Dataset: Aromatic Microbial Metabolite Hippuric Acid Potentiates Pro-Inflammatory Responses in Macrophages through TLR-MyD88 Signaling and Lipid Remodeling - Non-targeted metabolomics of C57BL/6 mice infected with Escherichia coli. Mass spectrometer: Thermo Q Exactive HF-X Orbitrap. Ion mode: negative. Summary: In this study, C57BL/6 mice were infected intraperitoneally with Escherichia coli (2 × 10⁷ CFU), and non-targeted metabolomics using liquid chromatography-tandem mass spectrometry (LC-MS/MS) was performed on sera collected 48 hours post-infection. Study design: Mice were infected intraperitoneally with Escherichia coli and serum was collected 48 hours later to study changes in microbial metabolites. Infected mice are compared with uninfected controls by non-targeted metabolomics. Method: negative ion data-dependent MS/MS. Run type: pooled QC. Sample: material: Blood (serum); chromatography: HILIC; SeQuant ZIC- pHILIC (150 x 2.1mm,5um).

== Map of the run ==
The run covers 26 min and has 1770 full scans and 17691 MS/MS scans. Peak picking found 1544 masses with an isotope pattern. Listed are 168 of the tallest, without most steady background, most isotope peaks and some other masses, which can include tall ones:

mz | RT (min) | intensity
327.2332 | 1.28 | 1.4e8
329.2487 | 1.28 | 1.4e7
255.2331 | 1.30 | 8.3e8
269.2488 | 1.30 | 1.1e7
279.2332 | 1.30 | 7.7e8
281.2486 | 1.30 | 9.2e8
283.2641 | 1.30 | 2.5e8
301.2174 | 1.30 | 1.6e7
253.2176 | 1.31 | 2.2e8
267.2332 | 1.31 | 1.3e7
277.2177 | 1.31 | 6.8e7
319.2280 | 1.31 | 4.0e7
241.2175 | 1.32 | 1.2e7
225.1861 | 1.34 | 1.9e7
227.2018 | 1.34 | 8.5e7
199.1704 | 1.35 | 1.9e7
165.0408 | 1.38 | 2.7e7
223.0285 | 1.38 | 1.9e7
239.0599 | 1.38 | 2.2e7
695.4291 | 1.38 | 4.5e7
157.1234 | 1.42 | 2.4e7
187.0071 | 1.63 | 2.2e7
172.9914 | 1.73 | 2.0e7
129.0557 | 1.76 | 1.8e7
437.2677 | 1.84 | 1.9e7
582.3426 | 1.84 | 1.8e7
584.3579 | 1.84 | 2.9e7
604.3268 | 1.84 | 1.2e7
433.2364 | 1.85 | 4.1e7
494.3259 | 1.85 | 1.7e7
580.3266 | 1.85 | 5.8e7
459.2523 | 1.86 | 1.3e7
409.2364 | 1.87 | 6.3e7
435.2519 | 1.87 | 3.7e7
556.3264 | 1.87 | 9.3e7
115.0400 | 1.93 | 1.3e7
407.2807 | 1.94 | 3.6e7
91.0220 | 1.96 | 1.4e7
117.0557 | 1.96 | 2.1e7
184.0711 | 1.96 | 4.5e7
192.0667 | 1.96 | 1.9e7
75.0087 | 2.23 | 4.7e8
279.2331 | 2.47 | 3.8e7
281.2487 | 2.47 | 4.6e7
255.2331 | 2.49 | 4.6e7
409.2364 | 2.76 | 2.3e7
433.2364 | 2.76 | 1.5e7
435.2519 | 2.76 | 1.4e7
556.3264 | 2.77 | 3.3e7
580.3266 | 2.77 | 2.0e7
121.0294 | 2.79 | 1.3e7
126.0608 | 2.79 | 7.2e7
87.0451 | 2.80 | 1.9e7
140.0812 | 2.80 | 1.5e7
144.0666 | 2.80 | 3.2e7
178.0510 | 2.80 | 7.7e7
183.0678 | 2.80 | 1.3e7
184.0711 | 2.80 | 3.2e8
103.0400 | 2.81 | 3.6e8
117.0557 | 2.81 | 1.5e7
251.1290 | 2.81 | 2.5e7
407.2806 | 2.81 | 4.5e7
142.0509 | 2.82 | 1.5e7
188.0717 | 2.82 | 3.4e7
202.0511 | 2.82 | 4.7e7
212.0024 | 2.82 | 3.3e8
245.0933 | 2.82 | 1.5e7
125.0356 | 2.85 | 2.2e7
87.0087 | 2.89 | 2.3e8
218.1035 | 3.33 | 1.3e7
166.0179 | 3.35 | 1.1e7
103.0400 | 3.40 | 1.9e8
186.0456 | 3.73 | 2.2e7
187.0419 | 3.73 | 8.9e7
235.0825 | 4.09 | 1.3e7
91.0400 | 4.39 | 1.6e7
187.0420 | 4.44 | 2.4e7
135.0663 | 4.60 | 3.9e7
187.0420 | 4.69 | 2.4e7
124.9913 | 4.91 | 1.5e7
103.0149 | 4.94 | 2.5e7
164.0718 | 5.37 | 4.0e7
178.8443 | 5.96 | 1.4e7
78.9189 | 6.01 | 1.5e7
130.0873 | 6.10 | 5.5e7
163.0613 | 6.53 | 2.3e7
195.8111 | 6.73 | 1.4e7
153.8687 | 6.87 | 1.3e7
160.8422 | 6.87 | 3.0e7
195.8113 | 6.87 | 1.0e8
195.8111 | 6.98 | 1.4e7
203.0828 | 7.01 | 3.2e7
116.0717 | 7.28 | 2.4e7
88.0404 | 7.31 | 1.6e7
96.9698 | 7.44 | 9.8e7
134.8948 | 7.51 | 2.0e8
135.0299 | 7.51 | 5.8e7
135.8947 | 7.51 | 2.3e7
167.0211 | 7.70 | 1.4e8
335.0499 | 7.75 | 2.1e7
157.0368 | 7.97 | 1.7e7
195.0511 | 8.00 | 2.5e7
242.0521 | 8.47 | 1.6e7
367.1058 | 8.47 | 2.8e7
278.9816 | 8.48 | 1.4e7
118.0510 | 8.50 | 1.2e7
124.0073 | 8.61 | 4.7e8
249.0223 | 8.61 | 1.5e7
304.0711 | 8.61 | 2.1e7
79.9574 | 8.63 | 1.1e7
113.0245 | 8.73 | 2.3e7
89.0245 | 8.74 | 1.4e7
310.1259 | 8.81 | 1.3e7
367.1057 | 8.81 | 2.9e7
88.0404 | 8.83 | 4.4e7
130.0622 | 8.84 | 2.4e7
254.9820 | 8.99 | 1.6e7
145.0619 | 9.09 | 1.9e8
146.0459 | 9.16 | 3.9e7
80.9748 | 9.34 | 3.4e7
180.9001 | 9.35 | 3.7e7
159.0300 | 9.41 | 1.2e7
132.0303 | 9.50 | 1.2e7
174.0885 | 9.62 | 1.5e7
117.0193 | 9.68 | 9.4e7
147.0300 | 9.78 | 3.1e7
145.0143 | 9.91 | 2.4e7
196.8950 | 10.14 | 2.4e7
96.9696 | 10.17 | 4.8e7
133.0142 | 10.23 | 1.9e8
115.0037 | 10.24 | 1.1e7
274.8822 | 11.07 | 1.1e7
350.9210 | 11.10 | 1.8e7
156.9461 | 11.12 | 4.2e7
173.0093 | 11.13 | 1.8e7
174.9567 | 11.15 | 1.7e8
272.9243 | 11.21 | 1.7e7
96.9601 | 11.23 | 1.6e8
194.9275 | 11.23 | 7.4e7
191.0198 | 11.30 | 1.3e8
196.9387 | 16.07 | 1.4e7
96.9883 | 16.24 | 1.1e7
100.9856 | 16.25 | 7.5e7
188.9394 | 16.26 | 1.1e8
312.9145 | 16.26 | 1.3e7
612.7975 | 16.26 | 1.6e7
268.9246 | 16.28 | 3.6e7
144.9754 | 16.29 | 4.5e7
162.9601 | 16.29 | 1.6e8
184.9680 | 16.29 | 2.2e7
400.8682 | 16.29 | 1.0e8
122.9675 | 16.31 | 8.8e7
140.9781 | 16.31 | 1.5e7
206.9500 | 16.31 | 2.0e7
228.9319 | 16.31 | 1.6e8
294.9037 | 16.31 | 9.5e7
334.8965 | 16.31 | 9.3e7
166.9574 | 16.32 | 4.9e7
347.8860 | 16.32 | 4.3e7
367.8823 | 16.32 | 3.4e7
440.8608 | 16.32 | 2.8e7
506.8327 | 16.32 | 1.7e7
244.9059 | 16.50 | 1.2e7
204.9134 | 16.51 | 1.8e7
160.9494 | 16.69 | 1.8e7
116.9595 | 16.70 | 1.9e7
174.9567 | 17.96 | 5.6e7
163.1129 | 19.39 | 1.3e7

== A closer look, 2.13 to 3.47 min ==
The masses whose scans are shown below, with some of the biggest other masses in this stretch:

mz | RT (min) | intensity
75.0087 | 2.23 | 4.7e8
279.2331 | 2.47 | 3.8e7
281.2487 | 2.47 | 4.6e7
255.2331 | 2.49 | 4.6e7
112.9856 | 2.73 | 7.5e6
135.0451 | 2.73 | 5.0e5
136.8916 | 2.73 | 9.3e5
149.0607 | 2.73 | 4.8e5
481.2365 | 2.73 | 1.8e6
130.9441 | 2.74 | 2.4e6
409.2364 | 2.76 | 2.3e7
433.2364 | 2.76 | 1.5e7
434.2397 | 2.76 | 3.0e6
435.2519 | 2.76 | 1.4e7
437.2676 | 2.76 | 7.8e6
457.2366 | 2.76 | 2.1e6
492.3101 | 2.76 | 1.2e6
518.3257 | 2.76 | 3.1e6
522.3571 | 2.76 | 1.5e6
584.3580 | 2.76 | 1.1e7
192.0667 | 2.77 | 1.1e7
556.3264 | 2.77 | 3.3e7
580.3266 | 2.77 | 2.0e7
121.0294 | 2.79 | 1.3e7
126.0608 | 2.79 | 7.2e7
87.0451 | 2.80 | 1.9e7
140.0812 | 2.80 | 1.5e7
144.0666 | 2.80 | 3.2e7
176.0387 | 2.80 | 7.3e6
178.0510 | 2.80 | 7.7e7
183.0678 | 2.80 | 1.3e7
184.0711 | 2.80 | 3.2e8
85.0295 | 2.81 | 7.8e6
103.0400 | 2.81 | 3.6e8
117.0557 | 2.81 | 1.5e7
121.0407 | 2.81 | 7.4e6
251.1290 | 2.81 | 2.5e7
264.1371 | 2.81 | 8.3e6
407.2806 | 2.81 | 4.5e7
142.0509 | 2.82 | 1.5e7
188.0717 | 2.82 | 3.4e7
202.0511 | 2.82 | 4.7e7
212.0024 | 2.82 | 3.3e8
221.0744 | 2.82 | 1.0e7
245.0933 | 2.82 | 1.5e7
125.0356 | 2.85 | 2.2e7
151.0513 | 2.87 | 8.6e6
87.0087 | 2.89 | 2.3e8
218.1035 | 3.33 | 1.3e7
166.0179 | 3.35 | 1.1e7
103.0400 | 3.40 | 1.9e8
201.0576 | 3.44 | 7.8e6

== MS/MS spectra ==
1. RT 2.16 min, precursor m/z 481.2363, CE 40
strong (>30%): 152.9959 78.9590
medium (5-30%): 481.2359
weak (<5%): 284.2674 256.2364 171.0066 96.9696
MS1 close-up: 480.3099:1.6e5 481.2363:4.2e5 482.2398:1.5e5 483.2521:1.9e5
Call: C25H38O7P-; most likely C25H39O7P as [M-H]-. No structure assigned. Confidence 0.95.
Peaks:
- m/z 78.9590 O3P-
- m/z 96.9696 H2O4P-
- m/z 152.9959 C3H6O5P-
- m/z 171.0066 C3H8O6P-
- m/z 481.2359 C25H38O7P- (precursor)

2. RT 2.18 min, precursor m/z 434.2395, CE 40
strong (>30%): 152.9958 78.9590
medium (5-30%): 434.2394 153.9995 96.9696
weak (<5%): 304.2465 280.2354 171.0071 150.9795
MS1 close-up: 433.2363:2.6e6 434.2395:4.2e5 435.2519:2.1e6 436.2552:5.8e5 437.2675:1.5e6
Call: Likely the lipid LPA 18:2 (C21H39O7P, [M-H]-). The selected precursor is its M+1 isotope peak. Confidence 0.90.

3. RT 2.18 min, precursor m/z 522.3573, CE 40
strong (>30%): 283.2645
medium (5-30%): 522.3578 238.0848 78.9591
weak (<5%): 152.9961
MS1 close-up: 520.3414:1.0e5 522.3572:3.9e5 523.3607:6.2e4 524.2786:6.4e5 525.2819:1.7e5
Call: Tentatively the lipid LPC 18:0 (C26H54NO7P, [M-H]-). Confidence 0.56.
Peaks:
- m/z 78.9591 O3P-
- m/z 238.0848 C8H17NO5P-
- m/z 283.2645 C18H35O2-
- m/z 522.3578 C26H53NO7P- (precursor)

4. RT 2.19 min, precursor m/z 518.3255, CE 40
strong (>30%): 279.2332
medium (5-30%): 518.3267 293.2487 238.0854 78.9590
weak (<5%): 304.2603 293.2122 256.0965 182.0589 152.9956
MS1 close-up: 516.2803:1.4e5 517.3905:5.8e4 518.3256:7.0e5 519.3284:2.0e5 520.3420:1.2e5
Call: Tentatively the lipid LPC 18:2 (C26H50NO7P, [M-H]-). Confidence 0.65.
Peaks:
- m/z 78.9590 O3P-
- m/z 238.0854 C8H17NO5P-
- m/z 279.2332 C18H31O2-
- m/z 293.2487 C19H33O2-
- m/z 518.3267 C26H49NO7P- (precursor)

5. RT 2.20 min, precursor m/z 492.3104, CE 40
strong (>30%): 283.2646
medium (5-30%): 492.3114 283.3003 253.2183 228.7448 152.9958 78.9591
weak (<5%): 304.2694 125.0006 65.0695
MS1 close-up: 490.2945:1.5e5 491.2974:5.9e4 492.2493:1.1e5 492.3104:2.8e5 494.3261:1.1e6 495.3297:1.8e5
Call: Ranked ion formulas (unconfirmed): C24H47NO7P-, score 0.78. The first would be C24H48NO7P as [M-H]-. Under C24H47NO7P-: peaks explained: 283.3003 C19H39O-, 283.2646 C18H35O2-, 253.2183 C16H29O2-, 152.9958 C3H6O5P-, 125.0006 C2H6O4P-, 78.9591 O3P-. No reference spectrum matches.

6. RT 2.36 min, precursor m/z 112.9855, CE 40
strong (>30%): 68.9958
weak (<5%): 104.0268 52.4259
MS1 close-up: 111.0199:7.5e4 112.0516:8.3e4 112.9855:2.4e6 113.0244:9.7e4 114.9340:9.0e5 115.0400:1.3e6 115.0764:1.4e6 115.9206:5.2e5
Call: [M-H]- of C2HF3O2, probably Trifluoroacetic acid, O=C(O)C(F)(F)F. Confidence 0.72. Class: Carboxylic acids and derivatives. A better scan would help confirm this.
Ranked candidates for C2HF3O2 [M-H]-:
- Trifluoroacetic acid, O=C(O)C(F)(F)F, p=72%
- other, p=28%
Peaks:
- m/z 68.9958 CF3- (CO2 lost)

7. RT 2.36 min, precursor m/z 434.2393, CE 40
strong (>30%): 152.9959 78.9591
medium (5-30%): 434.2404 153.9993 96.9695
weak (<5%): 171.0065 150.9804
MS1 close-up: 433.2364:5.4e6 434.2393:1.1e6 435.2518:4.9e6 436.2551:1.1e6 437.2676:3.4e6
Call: Likely the lipid LPA 18:2 (C21H39O7P, [M-H]-). The selected precursor is its M+1 isotope peak. Confidence 0.71.

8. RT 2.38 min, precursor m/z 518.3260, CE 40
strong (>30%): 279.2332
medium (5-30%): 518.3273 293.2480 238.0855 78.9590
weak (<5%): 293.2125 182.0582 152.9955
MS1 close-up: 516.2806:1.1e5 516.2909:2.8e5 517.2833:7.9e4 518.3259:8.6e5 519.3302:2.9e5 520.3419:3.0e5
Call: Tentatively the lipid LPC 18:2 (C26H50NO7P, [M-H]-). Confidence 0.65.
Peaks:
- m/z 78.9590 O3P-
- m/z 238.0855 C8H17NO5P-
- m/z 279.2332 C18H31O2-
- m/z 293.2480 C19H33O2-
- m/z 518.3273 C26H49NO7P- (precursor)

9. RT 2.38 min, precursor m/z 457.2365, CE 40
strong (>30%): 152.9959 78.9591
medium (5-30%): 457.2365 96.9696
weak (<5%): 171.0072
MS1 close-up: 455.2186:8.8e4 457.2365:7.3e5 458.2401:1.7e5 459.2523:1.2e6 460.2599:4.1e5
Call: Tentatively the lipid LPA 20:4 (C23H39O7P, [M-H]-). Confidence 0.60.
Peaks:
- m/z 78.9591 O3P-
- m/z 96.9696 H2O4P-
- m/z 152.9959 C3H6O5P-
- m/z 457.2365 C23H38O7P- (precursor)

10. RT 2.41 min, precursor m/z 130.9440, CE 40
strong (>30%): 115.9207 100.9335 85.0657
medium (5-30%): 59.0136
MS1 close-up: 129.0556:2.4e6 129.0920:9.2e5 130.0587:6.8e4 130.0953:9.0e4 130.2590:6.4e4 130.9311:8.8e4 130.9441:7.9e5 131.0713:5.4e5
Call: Likely inorganic or metal-containing ion. Confidence 0.80.

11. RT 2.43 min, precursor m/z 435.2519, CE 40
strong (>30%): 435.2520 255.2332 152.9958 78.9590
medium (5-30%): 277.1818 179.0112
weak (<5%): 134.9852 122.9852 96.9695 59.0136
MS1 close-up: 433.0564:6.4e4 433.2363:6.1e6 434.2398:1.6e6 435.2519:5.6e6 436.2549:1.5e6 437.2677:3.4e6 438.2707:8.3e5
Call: C21H40O7P-; most likely C21H41O7P as [M-H]-. No structure assigned. Confidence 0.98. Class: Glycerophospholipids.
Peaks:
- m/z 59.0136 C2H3O2-
- m/z 78.9590 O3P-
- m/z 96.9695 H2O4P-
- m/z 152.9958 C3H6O5P-
- m/z 179.0112 C5H8O5P-
- m/z 255.2332 C16H31O2-
- m/z 435.2520 C21H40O7P- (precursor)

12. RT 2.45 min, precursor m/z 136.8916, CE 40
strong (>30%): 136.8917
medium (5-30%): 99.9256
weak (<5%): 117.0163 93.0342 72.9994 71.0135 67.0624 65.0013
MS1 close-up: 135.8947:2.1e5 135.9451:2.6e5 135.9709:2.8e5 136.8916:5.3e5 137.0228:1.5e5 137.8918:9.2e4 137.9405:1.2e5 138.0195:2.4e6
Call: No formula scored well. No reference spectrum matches.

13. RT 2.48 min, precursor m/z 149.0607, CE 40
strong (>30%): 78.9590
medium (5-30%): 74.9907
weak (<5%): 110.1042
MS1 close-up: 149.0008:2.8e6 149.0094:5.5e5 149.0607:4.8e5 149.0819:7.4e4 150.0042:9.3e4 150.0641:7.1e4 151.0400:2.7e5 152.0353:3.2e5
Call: Tentative composition C9H9O2-. A better scan would help confirm this. Much of the strong signal is not assigned to this ion. The spectrum may be mixed.

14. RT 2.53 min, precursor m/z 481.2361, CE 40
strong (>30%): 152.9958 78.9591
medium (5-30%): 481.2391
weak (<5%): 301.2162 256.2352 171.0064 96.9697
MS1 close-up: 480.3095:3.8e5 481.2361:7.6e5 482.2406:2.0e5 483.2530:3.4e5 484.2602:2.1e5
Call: The ion is C25H38O7P-. Confidence 0.97.
Peaks:
- m/z 78.9591 O3P-
- m/z 96.9697 H2O4P-
- m/z 152.9958 C3H6O5P-
- m/z 481.2391 C25H38O7P- (precursor)

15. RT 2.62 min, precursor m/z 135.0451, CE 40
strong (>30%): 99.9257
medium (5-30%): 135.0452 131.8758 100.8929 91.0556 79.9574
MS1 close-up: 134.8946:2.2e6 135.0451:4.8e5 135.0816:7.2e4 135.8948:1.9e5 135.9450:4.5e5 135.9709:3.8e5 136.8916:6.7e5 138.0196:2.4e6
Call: Tentative composition C8H7O2-. The spectrum may be mixed.

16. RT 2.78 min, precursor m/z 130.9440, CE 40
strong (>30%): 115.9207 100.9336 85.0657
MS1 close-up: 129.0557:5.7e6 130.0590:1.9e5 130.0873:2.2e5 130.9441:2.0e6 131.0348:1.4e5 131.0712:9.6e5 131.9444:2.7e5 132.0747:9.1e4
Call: Likely inorganic or metal-containing ion. Confidence 0.80.

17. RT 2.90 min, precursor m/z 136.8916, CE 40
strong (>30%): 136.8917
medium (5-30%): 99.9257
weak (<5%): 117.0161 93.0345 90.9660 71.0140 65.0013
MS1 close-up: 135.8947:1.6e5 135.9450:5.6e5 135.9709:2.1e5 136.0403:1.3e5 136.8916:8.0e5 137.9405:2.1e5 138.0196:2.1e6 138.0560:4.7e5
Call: No formula scored well. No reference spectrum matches.

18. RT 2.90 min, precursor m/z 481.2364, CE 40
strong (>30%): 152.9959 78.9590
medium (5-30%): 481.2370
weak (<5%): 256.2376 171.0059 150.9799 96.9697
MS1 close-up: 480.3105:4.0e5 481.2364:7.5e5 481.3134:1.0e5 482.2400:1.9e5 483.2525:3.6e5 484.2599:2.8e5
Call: The ion is C25H38O7P-. Confidence 0.97.
Peaks:
- m/z 78.9590 O3P-
- m/z 96.9697 H2O4P-
- m/z 152.9959 C3H6O5P-
- m/z 481.2370 C25H38O7P- (precursor)

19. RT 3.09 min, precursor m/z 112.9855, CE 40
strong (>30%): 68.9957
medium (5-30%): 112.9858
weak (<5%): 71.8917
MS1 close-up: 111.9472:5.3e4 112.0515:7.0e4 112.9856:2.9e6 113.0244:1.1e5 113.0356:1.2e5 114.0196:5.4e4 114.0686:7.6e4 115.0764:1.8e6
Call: Tentatively Trifluoroacetic acid, O=C(O)C(F)(F)F (C2HF3O2, [M-H]-). A better scan would help confirm this. Confidence 0.69.
Ranked candidates for C2HF3O2 [M-H]-:
- Trifluoroacetic acid, O=C(O)C(F)(F)F, p=69%
- 2,2-difluoro-2-hydroxyacetyl fluoride, O=C(F)C(O)(F)F, p=4%
- other, p=27%
Peaks:
- m/z 68.9957 CF3- (CO2 lost)
- m/z 112.9858 C2F3O2- (precursor)

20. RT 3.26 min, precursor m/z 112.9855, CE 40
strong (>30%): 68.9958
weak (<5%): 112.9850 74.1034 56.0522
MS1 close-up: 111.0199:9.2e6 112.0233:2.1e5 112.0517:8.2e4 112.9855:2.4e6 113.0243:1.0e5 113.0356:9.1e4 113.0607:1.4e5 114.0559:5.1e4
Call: [M-H]- of C2HF3O2, probably Trifluoroacetic acid, O=C(O)C(F)(F)F. Confidence 0.76.
Ranked candidates for C2HF3O2 [M-H]-:
- Trifluoroacetic acid, O=C(O)C(F)(F)F, p=76%
- other, p=24%
Peaks:
- m/z 68.9958 CF3- (CO2 lost)
- m/z 112.9850 C2F3O2- (precursor)

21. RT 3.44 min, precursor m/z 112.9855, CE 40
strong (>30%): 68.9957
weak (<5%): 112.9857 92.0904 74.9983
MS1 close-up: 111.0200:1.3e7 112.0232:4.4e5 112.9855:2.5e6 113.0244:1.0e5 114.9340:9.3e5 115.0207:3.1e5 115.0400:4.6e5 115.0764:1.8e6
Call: [M-H]- of C2HF3O2, probably Trifluoroacetic acid, O=C(O)C(F)(F)F. Confidence 0.79.
Ranked candidates for C2HF3O2 [M-H]-:
- Trifluoroacetic acid, O=C(O)C(F)(F)F, p=79%
- other, p=21%
Peaks:
- m/z 68.9957 CF3- (CO2 lost)
- m/z 112.9857 C2F3O2- (precursor)

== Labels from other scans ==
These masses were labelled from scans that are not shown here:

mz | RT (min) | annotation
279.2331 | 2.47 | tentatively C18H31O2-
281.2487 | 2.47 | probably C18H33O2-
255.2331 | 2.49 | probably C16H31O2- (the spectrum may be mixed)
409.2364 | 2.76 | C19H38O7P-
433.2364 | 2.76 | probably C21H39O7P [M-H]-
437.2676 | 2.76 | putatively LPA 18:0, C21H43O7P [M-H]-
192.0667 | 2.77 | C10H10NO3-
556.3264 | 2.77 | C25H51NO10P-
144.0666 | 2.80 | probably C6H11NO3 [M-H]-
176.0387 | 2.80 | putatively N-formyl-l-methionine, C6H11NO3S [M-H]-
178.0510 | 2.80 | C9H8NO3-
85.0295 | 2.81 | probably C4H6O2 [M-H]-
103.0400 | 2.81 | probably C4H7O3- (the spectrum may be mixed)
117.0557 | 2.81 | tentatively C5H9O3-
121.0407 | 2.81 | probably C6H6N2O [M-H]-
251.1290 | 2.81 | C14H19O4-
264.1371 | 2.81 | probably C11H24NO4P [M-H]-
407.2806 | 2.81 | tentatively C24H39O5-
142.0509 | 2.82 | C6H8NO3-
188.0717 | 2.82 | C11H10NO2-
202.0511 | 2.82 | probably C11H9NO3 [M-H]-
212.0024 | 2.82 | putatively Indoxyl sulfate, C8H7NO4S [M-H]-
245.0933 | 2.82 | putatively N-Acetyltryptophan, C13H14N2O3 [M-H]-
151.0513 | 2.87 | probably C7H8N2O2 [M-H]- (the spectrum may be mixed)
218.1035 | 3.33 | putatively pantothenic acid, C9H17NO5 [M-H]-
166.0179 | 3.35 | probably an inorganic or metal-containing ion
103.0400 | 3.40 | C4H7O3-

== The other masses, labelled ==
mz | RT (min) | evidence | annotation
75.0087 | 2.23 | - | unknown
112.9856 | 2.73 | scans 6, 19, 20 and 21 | likely Trifluoroacetic acid, C2HF3O2 [M-H]-, usually a lab contaminant
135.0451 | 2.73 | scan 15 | tentatively C8H7O2- (the spectrum may be mixed)
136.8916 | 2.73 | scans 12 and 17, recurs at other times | unknown (perhaps background, or a peak's tail)
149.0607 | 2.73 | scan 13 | tentatively C9H9O2- (the spectrum may be mixed)
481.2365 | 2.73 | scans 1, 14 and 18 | probably C25H39O7P [M-H]-
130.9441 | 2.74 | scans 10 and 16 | probably an inorganic or metal-containing ion
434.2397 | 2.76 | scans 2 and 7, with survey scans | probably an isotope peak of 433.2364
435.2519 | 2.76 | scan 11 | probably C21H41O7P [M-H]-
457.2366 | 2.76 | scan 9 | tentatively LPA 20:4, C23H39O7P [M-H]-
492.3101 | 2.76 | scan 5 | unknown
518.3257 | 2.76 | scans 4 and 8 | tentatively LPC 18:2, C26H50NO7P [M-H]-
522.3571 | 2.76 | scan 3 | tentatively LPC 18:0, C26H54NO7P [M-H]-
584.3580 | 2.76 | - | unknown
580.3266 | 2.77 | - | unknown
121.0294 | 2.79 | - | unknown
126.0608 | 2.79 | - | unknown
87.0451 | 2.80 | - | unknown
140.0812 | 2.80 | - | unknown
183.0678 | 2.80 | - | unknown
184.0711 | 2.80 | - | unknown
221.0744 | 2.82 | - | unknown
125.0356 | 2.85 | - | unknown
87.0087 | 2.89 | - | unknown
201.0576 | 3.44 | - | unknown